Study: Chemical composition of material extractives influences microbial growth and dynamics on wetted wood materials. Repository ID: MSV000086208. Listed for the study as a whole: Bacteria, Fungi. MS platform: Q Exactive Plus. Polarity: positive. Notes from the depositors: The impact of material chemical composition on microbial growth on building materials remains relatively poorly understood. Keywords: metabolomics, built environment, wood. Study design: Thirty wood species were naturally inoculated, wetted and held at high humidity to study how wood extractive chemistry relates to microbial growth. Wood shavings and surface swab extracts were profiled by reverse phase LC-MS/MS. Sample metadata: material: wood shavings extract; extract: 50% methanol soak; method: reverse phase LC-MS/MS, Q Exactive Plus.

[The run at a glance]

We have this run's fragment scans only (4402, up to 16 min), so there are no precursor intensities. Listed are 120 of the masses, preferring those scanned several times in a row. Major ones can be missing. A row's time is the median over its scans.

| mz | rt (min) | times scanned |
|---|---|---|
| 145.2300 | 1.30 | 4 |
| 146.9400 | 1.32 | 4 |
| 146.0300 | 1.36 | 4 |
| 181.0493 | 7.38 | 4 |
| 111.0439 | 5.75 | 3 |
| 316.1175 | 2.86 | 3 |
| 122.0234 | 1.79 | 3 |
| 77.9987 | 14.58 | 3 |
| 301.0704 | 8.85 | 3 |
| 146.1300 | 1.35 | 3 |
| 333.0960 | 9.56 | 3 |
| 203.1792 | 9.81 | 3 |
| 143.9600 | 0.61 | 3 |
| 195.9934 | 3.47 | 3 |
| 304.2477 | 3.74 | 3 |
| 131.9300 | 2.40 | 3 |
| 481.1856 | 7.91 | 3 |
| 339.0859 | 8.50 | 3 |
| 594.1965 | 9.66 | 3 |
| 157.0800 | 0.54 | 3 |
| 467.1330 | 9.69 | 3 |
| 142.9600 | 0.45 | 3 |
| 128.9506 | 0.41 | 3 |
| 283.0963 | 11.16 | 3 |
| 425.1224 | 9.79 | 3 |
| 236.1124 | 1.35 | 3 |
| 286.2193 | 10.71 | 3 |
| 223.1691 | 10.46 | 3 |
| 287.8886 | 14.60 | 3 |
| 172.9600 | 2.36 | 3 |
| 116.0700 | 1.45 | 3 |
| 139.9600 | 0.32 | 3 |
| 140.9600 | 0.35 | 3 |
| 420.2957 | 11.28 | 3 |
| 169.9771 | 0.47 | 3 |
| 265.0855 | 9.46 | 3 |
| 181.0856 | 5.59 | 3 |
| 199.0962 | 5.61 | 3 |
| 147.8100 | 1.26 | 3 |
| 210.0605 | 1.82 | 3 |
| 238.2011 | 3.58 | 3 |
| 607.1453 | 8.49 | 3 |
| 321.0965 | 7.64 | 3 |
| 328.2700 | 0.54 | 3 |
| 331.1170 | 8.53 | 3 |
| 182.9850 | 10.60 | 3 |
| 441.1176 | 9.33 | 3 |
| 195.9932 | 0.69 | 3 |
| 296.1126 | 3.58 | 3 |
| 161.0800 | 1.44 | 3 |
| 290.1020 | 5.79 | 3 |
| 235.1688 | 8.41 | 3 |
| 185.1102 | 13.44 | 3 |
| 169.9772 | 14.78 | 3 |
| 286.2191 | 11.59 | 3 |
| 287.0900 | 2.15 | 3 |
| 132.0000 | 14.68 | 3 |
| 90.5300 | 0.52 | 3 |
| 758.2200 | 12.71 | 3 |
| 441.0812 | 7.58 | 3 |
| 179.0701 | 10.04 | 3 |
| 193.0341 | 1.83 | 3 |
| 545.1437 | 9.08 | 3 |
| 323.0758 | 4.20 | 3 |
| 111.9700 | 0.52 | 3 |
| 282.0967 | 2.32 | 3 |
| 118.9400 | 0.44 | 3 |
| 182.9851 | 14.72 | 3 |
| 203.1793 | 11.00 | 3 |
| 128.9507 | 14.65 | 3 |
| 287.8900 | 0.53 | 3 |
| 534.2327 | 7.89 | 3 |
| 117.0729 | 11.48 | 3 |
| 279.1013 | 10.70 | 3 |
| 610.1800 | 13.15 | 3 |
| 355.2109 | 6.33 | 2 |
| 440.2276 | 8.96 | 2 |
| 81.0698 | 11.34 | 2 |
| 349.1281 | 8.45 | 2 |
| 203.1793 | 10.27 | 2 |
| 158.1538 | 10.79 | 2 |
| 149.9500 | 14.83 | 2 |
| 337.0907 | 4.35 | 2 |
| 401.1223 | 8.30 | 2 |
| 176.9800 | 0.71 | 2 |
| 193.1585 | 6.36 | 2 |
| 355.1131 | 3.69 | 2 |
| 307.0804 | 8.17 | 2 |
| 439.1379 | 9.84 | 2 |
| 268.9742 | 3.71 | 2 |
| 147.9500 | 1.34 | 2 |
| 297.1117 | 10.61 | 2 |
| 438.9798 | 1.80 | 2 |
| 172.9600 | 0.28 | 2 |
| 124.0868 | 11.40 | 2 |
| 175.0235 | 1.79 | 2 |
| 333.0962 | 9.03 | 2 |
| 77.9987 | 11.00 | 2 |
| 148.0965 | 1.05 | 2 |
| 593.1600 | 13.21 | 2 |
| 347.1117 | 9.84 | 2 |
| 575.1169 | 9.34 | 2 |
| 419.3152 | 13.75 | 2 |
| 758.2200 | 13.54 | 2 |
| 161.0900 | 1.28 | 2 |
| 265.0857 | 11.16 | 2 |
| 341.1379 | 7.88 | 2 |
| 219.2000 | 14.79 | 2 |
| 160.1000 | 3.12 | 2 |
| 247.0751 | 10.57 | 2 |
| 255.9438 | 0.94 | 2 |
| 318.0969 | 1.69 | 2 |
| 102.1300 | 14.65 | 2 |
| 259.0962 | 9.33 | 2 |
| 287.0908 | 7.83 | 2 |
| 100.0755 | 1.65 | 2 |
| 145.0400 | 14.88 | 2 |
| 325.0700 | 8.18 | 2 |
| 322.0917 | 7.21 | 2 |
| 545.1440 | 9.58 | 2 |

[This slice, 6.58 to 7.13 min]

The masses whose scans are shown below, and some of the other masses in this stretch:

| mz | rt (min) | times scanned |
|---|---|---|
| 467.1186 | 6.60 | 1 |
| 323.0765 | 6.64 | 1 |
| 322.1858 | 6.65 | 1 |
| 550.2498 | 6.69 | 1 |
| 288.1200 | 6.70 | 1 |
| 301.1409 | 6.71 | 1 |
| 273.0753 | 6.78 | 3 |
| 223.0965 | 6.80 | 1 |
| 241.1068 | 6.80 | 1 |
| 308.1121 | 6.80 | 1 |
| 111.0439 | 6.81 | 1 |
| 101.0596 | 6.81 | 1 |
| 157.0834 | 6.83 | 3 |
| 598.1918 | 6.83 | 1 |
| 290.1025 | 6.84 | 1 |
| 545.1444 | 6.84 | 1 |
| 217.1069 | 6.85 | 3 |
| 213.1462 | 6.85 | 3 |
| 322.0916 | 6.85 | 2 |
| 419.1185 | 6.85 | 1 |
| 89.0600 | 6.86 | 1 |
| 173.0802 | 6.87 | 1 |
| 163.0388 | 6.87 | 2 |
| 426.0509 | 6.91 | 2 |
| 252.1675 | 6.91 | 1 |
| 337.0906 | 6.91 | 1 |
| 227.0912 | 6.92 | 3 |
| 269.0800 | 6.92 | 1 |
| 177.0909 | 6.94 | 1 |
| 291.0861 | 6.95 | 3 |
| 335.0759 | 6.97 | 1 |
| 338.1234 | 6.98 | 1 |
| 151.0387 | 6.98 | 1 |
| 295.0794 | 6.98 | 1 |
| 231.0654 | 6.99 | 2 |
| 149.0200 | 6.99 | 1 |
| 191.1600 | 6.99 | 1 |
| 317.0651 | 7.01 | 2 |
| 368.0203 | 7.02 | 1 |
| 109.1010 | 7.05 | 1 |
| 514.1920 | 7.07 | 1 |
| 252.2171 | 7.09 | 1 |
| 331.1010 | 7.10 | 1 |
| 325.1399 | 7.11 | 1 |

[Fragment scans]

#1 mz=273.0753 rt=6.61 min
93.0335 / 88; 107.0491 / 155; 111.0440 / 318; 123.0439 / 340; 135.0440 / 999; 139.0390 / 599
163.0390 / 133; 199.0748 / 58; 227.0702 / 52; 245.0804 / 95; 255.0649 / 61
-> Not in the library, but it fragments like Dihydrodaidzein (O=C1c2ccc(O)cc2OCC1c1ccc(O)cc1) offset by +15.9949 = +O. That gives C15H12O5 ([M+H]+). Reads as an extra oxygen (hydroxylated or oxidized form). The scaffold is a hypothesis.
Assigned peaks:
93.0335 = C6H5O+
107.0491 = C7H7O+
111.0440 = C6H7O2+
123.0439 = C7H7O2+
135.0440 = C8H7O2+
139.0390 = C7H7O3+
163.0390 = C9H7O3+
199.0748 = C13H11O2+ loss of C2H2O3
227.0702 = C14H11O3+ loss of CH2O2
245.0804 = C14H13O4+ loss of CO
255.0649 = C15H11O4+ loss of H2O

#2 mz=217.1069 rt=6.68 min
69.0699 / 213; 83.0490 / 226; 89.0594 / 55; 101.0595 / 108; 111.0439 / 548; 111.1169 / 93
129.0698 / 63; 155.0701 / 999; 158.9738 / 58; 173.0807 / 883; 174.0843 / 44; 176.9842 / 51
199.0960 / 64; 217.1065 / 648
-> Composition C10H17O5+; not identified further. Confidence 0.99.
Assigned peaks:
69.0699 = C5H9+
83.0490 = C5H7O+
89.0594 = C4H9O2+
101.0595 = C5H9O2+
111.0439 = C6H7O2+
111.1169 = C8H15+
155.0701 = C8H11O3+ loss of C2H6O2
173.0807 = C8H13O4+ loss of C2H4O
199.0960 = C10H15O4+ loss of H2O
217.1065 = precursor

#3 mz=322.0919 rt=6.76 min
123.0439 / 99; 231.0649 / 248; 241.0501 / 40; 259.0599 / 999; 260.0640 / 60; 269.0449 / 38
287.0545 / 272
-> Composition C15H16NO7+; not identified further. Confidence 0.99.
Assigned peaks:
123.0439 = C7H7O2+
231.0649 = C13H11O4+ loss of C2H5NO3
241.0501 = C14H9O4+
259.0599 = C14H11O5+ loss of CH5NO2
287.0545 = C15H11O6+ loss of H2O + NH3

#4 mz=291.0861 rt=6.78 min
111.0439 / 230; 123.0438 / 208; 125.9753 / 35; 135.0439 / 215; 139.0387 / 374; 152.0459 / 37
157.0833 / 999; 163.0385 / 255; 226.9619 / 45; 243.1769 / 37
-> Likely formula C15H14O6 ([M+H]+, ion C15H15O6+). Confidence 0.99.
Assigned peaks:
111.0439 = C6H7O2+
123.0438 = C7H7O2+
135.0439 = C8H7O2+
139.0387 = C7H7O3+
163.0385 = C9H7O3+

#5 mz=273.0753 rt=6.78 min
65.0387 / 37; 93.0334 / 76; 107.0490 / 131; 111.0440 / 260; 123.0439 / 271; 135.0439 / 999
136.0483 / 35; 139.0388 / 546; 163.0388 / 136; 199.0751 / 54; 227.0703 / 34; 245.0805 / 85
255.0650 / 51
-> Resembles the [M+H]+ spectrum of Dihydrodaidzein (O=C1c2ccc(O)cc2OCC1c1ccc(O)cc1, m/z 257.0808); the precursor differs by +O. Likely C15H12O5, observed as [M+H]+. Reads as an extra oxygen (hydroxylated or oxidized form). The formula is firmer than the structure.
Assigned peaks:
93.0334 = C6H5O+
107.0490 = C7H7O+
111.0440 = C6H7O2+
123.0439 = C7H7O2+
135.0439 = C8H7O2+
139.0388 = C7H7O3+
163.0388 = C9H7O3+
199.0751 = C13H11O2+ loss of C2H2O3
227.0703 = C14H11O3+ loss of CH2O2
245.0805 = C14H13O4+ loss of CO
255.0650 = C15H11O4+ loss of H2O

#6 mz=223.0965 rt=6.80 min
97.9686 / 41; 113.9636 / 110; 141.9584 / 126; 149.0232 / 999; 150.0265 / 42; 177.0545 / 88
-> [M+H]+ of C12H14O4; best candidate, uncertain: Diethyl phthalate, CCOC(=O)c1ccccc1C(=O)OCC. Confidence 0.58. Likely class: Benzene and substituted derivatives.
Chance of each structure for C12H14O4 [M+H]+:
Diethyl phthalate, CCOC(=O)c1ccccc1C(=O)OCC (0.58)
not listed (0.42)
Assigned peaks:
149.0232 = C8H5O3+ loss of C4H10O
177.0545 = C10H9O3+ loss of C2H6O

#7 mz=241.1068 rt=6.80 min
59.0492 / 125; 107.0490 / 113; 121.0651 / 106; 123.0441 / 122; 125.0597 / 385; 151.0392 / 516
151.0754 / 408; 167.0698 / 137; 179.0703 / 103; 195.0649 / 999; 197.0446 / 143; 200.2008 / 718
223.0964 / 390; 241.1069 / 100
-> Likely formula C12H16O5 ([M+H]+, ion C12H17O5+). Confidence 0.93.
Assigned peaks:
59.0492 = C3H7O+
107.0490 = C7H7O+
121.0651 = C8H9O+
123.0441 = C7H7O2+
125.0597 = C7H9O2+
151.0392 = C8H7O3+ loss of C4H10O2
151.0754 = C9H11O2+ loss of C3H6O3
167.0698 = C9H11O3+ loss of C3H6O2
179.0703 = C10H11O3+ loss of C2H6O2
195.0649 = C10H11O4+ loss of C2H6O
197.0446 = C9H9O5+ loss of C3H8
223.0964 = C12H15O4+ loss of H2O
241.1069 = precursor

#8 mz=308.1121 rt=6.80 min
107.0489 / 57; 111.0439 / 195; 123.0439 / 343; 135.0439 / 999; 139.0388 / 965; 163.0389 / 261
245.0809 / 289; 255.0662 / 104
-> Likely formula C15H14O6 ([M+NH4]+, ion C15H18NO6+). Confidence 0.99.
Chance of each structure for C15H14O6 [M+NH4]+:
O=C(O)C(Cc1ccc(O)c(O)c1)c1ccc(O)c(O)c1 (in silico) (0.12)
3,4,2',4',alpha-Pentahydroxydihydrochalcone, O=C(c1ccc(O)cc1O)C(O)Cc1ccc(O)c(O)c1 (0.03)
2-(3,4-dihydroxyphenyl)-3,4-dihydro-2H-chromene-3,4,8-triol, Oc1ccc(C2Oc3c(O)cccc3C(O)C2O)cc1O (0.03)
not listed (0.82)
Assigned peaks:
107.0489 = C7H7O+
111.0439 = C6H7O2+
123.0439 = C7H7O2+
135.0439 = C8H7O2+
139.0388 = C7H7O3+
163.0389 = C9H7O3+
245.0809 = C14H13O4+ loss of CH5NO2

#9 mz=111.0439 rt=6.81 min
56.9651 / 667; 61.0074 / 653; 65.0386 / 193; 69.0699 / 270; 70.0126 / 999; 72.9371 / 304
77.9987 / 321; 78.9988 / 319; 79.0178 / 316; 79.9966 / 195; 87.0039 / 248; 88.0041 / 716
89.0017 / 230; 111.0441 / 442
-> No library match. No confident formula. Losses from the precursor: CH4O to 79.0178, CH2O2 to 65.0386. By mass alone: 79.0178 C5H3O+, 65.0386 C5H5+.

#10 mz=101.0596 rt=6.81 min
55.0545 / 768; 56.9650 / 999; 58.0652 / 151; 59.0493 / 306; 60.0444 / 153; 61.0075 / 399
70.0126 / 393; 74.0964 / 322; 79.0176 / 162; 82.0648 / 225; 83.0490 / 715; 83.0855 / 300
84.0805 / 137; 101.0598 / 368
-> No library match. No confident formula. Losses from the precursor: H2O to 83.0490, C2H2O to 59.0493, CH2O2 to 55.0545. By mass alone: 83.0490 C5H7O+, 60.0444 C2H6NO+, 59.0493 C3H7O+, 55.0545 C4H7+.

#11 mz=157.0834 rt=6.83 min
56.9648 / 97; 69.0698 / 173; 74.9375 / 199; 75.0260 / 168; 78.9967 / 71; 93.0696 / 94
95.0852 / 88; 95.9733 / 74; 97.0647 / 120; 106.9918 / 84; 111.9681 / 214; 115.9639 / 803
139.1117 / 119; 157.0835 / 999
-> Tentative composition C6H14NaO3+. This scan alone may not settle the call. Some main peaks are unassigned, so the spectrum may be mixed.

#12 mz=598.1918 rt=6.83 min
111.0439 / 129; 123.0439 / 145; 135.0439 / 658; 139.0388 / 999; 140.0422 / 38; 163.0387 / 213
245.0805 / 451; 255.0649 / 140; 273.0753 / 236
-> Elutes with scan 8, and together they fit one molecule, C15H14O6, as [M+NH4]+ there and [2M+NH4]+ here. So this ion is probably C30H32NO12+.
Assigned peaks:
111.0439 = C6H7O2+
123.0439 = C7H7O2+
135.0439 = C8H7O2+
139.0388 = C7H7O3+
163.0387 = C9H7O3+
245.0805 = C14H13O4+
255.0649 = C15H11O4+
273.0753 = C15H13O5+

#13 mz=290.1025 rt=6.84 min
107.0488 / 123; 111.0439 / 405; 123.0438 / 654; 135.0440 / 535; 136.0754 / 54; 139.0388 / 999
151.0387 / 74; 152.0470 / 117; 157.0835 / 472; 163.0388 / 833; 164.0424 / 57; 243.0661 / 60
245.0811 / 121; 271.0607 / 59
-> Composition C15H16NO5+; not identified further. Confidence 1.00.
Assigned peaks:
107.0488 = C7H7O+
111.0439 = C6H7O2+
123.0438 = C7H7O2+
135.0440 = C8H7O2+
139.0388 = C7H7O3+
151.0387 = C8H7O3+
152.0470 = C8H8O3+•
163.0388 = C9H7O3+
245.0811 = C14H13O4+ loss of CH3NO

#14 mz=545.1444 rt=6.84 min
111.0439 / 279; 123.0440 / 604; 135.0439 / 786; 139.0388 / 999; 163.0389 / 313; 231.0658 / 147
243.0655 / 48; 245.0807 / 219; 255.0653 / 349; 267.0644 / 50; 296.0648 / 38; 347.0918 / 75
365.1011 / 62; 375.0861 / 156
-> Composition C30H25O10+; not identified further. Confidence 1.00. Likely class: Flavonoids.
Assigned peaks:
111.0439 = C6H7O2+
123.0440 = C7H7O2+
135.0439 = C8H7O2+
139.0388 = C7H7O3+
163.0389 = C9H7O3+
231.0658 = C13H11O4+
243.0655 = C14H11O4+
245.0807 = C14H13O4+
255.0653 = C15H11O4+
267.0644 = C16H11O4+
347.0918 = C21H15O5+
365.1011 = C21H17O6+
375.0861 = C22H15O6+

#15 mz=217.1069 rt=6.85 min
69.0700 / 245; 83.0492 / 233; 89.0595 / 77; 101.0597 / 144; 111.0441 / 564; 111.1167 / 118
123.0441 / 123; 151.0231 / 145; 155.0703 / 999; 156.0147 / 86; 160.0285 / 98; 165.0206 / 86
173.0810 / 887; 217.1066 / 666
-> Composition C10H17O5+; not identified further. Confidence 0.93.
Assigned peaks:
69.0700 = C5H9+
83.0492 = C5H7O+
89.0595 = C4H9O2+
101.0597 = C5H9O2+
111.0441 = C6H7O2+
111.1167 = C8H15+
123.0441 = C7H7O2+
155.0703 = C8H11O3+ loss of C2H6O2
173.0810 = C8H13O4+ loss of C2H4O
217.1066 = precursor

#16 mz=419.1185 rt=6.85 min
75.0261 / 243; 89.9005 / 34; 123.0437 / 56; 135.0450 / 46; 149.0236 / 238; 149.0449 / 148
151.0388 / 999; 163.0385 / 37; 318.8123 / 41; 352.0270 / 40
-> Tentative composition C17H23O12+. Confidence 0.77.
Assigned peaks:
123.0437 = C7H7O2+
149.0236 = C8H5O3+
149.0449 = C5H9O5+
151.0388 = C8H7O3+

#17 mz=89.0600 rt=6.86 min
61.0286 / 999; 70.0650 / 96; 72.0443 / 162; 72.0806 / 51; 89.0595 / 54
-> Likely Ethyl acetate, CCOC(C)=O (C4H8O2, [M+H]+). Confidence 0.71.
Chance of each structure for C4H8O2 [M+H]+:
Ethyl acetate, CCOC(C)=O (0.71)
not listed (0.29)
Assigned peaks:
61.0286 = C2H5O2+ loss of C2H4
89.0595 = precursor

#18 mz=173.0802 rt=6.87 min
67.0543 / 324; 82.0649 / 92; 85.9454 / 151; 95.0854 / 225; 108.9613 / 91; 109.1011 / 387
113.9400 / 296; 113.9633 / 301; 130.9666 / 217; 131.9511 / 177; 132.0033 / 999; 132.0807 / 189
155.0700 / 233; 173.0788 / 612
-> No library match. No confident formula. Losses from the precursor: H2O to 155.0700. By mass alone: 155.0700 C8H11O3+, 95.0854 C7H11+, 82.0649 C5H8N+, 67.0543 C5H7+.

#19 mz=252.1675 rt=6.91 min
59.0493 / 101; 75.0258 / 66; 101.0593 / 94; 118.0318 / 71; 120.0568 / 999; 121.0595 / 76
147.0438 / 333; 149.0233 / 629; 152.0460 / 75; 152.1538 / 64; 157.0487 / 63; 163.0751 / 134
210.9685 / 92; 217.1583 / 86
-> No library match. No confident formula. By mass alone: 101.0593 C5H9O2+, 59.0493 C3H7O+.

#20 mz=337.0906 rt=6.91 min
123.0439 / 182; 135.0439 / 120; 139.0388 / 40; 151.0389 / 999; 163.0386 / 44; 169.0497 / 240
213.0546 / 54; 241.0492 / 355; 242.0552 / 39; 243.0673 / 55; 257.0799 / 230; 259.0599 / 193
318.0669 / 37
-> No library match. Tentative formulas, best first: C16H17O8+ 0.55. Under C16H17O8+: assigned product ions: 259.0599 C14H11O5+, 257.0799 C15H13O4+, 241.0492 C14H9O4+, 213.0546 C13H9O3+, 169.0497 C8H9O4+, 163.0386 C9H7O3+, 151.0389 C8H7O3+, 135.0439 C8H7O2+, 123.0439 C7H7O2+.

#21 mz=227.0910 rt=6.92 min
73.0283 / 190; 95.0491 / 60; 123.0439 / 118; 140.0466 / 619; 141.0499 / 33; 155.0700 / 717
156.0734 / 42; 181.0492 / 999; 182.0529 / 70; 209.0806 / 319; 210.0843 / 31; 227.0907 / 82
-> Likely COc1cc(C(=O)CCO)cc(OC)c1O (C11H14O5, [M+H]+). Confidence 0.73. Likely class: Organooxygen compounds.
Chance of each structure for C11H14O5 [M+H]+:
COc1cc(C(=O)CCO)cc(OC)c1O (0.73)
not listed (0.27)
Assigned peaks:
73.0283 = C3H5O2+
95.0491 = C6H7O+
123.0439 = C7H7O2+
140.0466 = C7H8O3+•
155.0700 = C8H11O3+ from *c1cc(OC)c(O)c(OC)c1
181.0492 = C9H9O4+ loss of C2H6O
209.0806 = C11H13O4+ loss of H2O
227.0907 = precursor

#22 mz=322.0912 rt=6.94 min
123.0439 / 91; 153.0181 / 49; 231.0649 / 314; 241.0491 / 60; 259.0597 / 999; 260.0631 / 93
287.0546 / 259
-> Likely formula C15H12O7 ([M+NH4]+, ion C15H16NO7+). Confidence 0.99.
Chance of each structure for C15H12O7 [M+NH4]+:
alphitonin, O=C1c2c(O)cc(O)cc2OC1(O)Cc1ccc(O)c(O)c1 (0.10)
not listed (0.90)
Assigned peaks:
123.0439 = C7H7O2+
153.0181 = C7H5O4+
231.0649 = C13H11O4+ loss of C2H5NO3
241.0491 = C14H9O4+
259.0597 = C14H11O5+ loss of CH5NO2
287.0546 = C15H11O6+ loss of H2O + NH3

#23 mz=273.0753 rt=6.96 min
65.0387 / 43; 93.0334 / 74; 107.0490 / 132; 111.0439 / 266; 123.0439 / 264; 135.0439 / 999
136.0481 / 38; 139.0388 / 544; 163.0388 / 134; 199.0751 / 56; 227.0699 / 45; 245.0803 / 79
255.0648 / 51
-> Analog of Dihydrodaidzein (O=C1c2ccc(O)cc2OCC1c1ccc(O)cc1); mass difference +15.9949, +O. That gives C15H12O5 ([M+H]+). Reads as an extra oxygen (hydroxylated or oxidized form). The formula is firmer than the structure.
Assigned peaks:
93.0334 = C6H5O+
107.0490 = C7H7O+
111.0439 = C6H7O2+
123.0439 = C7H7O2+
135.0439 = C8H7O2+
139.0388 = C7H7O3+
163.0388 = C9H7O3+
199.0751 = C13H11O2+ loss of C2H2O3
227.0699 = C14H11O3+ loss of CH2O2
245.0803 = C14H13O4+ loss of CO
255.0648 = C15H11O4+ loss of H2O

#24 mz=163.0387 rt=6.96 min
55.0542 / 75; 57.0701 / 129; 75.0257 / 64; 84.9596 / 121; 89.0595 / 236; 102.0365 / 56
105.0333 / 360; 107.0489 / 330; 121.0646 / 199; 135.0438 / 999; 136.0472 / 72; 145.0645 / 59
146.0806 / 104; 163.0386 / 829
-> Composition C9H7O3+; not identified further. Confidence 1.00.
Assigned peaks:
105.0333 = C7H5O+ loss of C2H2O2
107.0489 = C7H7O+ loss of C2O2
135.0438 = C8H7O2+ loss of CO
163.0386 = precursor

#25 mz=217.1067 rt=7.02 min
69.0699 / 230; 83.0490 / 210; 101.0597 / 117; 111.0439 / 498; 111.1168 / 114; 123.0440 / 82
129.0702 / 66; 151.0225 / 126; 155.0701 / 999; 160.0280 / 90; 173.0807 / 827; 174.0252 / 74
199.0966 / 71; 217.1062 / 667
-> Composition C10H17O5+; not identified further. Confidence 0.99.
Assigned peaks:
69.0699 = C5H9+
83.0490 = C5H7O+
101.0597 = C5H9O2+
111.0439 = C6H7O2+
111.1168 = C8H15+
123.0440 = C7H7O2+
155.0701 = C8H11O3+ loss of C2H6O2
173.0807 = C8H13O4+ loss of C2H4O
199.0966 = C10H15O4+ loss of H2O
217.1062 = precursor

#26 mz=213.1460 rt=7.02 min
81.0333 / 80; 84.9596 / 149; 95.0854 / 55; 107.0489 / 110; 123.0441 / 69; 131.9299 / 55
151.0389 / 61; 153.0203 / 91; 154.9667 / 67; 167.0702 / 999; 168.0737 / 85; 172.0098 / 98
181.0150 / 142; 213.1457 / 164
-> Tentative composition C10H22NaO3+. Another ion of the same compound would help confirm this. Some main peaks are unassigned, so the spectrum may be mixed.

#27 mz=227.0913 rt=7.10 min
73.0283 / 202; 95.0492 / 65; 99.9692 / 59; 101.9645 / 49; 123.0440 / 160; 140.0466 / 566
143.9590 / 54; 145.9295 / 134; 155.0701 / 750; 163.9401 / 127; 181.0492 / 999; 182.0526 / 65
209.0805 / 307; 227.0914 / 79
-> Likely formula C11H14O5 ([M+H]+, ion C11H15O5+). Confidence 0.97. Likely class: Organooxygen compounds.
Chance of each structure for C11H14O5 [M+H]+:
COc1cc(C(=O)CCO)cc(OC)c1O (0.48)
not listed (0.52)
Assigned peaks:
73.0283 = C3H5O2+
95.0492 = C6H7O+
123.0440 = C7H7O2+
140.0466 = C7H8O3+•
155.0701 = C8H11O3+ loss of C3H4O2
181.0492 = C9H9O4+ loss of C2H6O
209.0805 = C11H13O4+ loss of H2O
227.0914 = precursor

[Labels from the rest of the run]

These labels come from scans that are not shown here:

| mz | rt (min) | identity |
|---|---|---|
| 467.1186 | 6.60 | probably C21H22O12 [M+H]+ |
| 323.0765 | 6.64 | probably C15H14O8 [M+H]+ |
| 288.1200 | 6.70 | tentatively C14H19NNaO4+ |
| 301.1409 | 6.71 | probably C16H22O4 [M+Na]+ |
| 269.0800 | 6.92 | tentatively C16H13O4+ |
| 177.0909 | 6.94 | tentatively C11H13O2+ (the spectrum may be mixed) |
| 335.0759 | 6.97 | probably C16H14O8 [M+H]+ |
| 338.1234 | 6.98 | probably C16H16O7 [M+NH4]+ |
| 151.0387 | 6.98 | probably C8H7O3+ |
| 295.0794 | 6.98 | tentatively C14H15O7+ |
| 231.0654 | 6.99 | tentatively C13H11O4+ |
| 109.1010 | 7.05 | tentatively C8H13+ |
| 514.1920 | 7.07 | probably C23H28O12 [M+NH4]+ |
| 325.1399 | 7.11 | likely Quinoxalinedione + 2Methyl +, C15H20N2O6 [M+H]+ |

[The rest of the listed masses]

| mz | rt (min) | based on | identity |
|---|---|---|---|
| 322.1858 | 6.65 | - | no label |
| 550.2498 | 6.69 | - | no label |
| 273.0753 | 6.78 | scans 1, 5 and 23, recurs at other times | probably C15H12O5 [M+H]+ (perhaps background, or a peak's tail) |
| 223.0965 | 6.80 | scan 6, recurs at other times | tentatively Diethyl phthalate, C12H14O4 [M+H]+, usually a lab contaminant (perhaps background, or a peak's tail) |
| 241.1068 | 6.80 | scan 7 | probably C12H16O5 [M+H]+ |
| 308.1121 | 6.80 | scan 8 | probably C15H14O6 [M+NH4]+ |
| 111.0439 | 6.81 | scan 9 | no label |
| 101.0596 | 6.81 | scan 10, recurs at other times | no label (perhaps background, or a peak's tail) |
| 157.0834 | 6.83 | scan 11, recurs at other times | tentatively C6H14NaO3+ (the spectrum may be mixed) (perhaps background, or a peak's tail) |
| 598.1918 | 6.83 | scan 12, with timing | probably [2M+NH4]+ of the molecule that gives 308.1121 (C15H14O6) |
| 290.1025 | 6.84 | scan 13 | C15H16NO5+ |
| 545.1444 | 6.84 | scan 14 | C30H25O10+ |
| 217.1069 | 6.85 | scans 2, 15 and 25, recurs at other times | C10H17O5+ (perhaps background, or a peak's tail) |
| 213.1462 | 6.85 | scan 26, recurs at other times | tentatively C10H22NaO3+ (the spectrum may be mixed) (perhaps background, or a peak's tail) |
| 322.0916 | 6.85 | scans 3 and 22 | probably C15H12O7 [M+NH4]+ |
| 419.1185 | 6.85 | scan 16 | tentatively C17H23O12+ |
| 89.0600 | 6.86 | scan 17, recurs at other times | likely Ethyl acetate, C4H8O2 [M+H]+, usually a lab contaminant (perhaps background, or a peak's tail) |
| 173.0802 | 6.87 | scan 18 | no label |
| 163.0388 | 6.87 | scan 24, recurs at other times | C9H7O3+ (perhaps background, or a peak's tail) |
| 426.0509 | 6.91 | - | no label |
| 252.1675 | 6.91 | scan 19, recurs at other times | no label (perhaps background, or a peak's tail) |
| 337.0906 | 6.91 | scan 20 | no label |
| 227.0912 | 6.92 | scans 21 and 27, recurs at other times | likely COc1cc(C(=O)CCO)cc(OC)c1O, C11H14O5 [M+H]+ (perhaps background, or a peak's tail) |
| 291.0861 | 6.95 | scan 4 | probably C15H14O6 [M+H]+ |
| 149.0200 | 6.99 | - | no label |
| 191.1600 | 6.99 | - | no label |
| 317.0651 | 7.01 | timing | probably [M+H-H2O]+ of the molecule that gives 335.0759 (C16H14O8) |
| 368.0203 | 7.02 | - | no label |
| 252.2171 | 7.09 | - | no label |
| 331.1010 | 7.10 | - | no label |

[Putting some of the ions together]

- At 6.80 min, 2 masses probably come from one molecule, C15H14O6: 308.1121 [M+NH4]+ and 598.1918 [2M+NH4]+.
- At 6.97 min, 2 masses probably come from one molecule, C16H14O8: 335.0759 [M+H]+ and 317.0651 [M+H-H2O]+.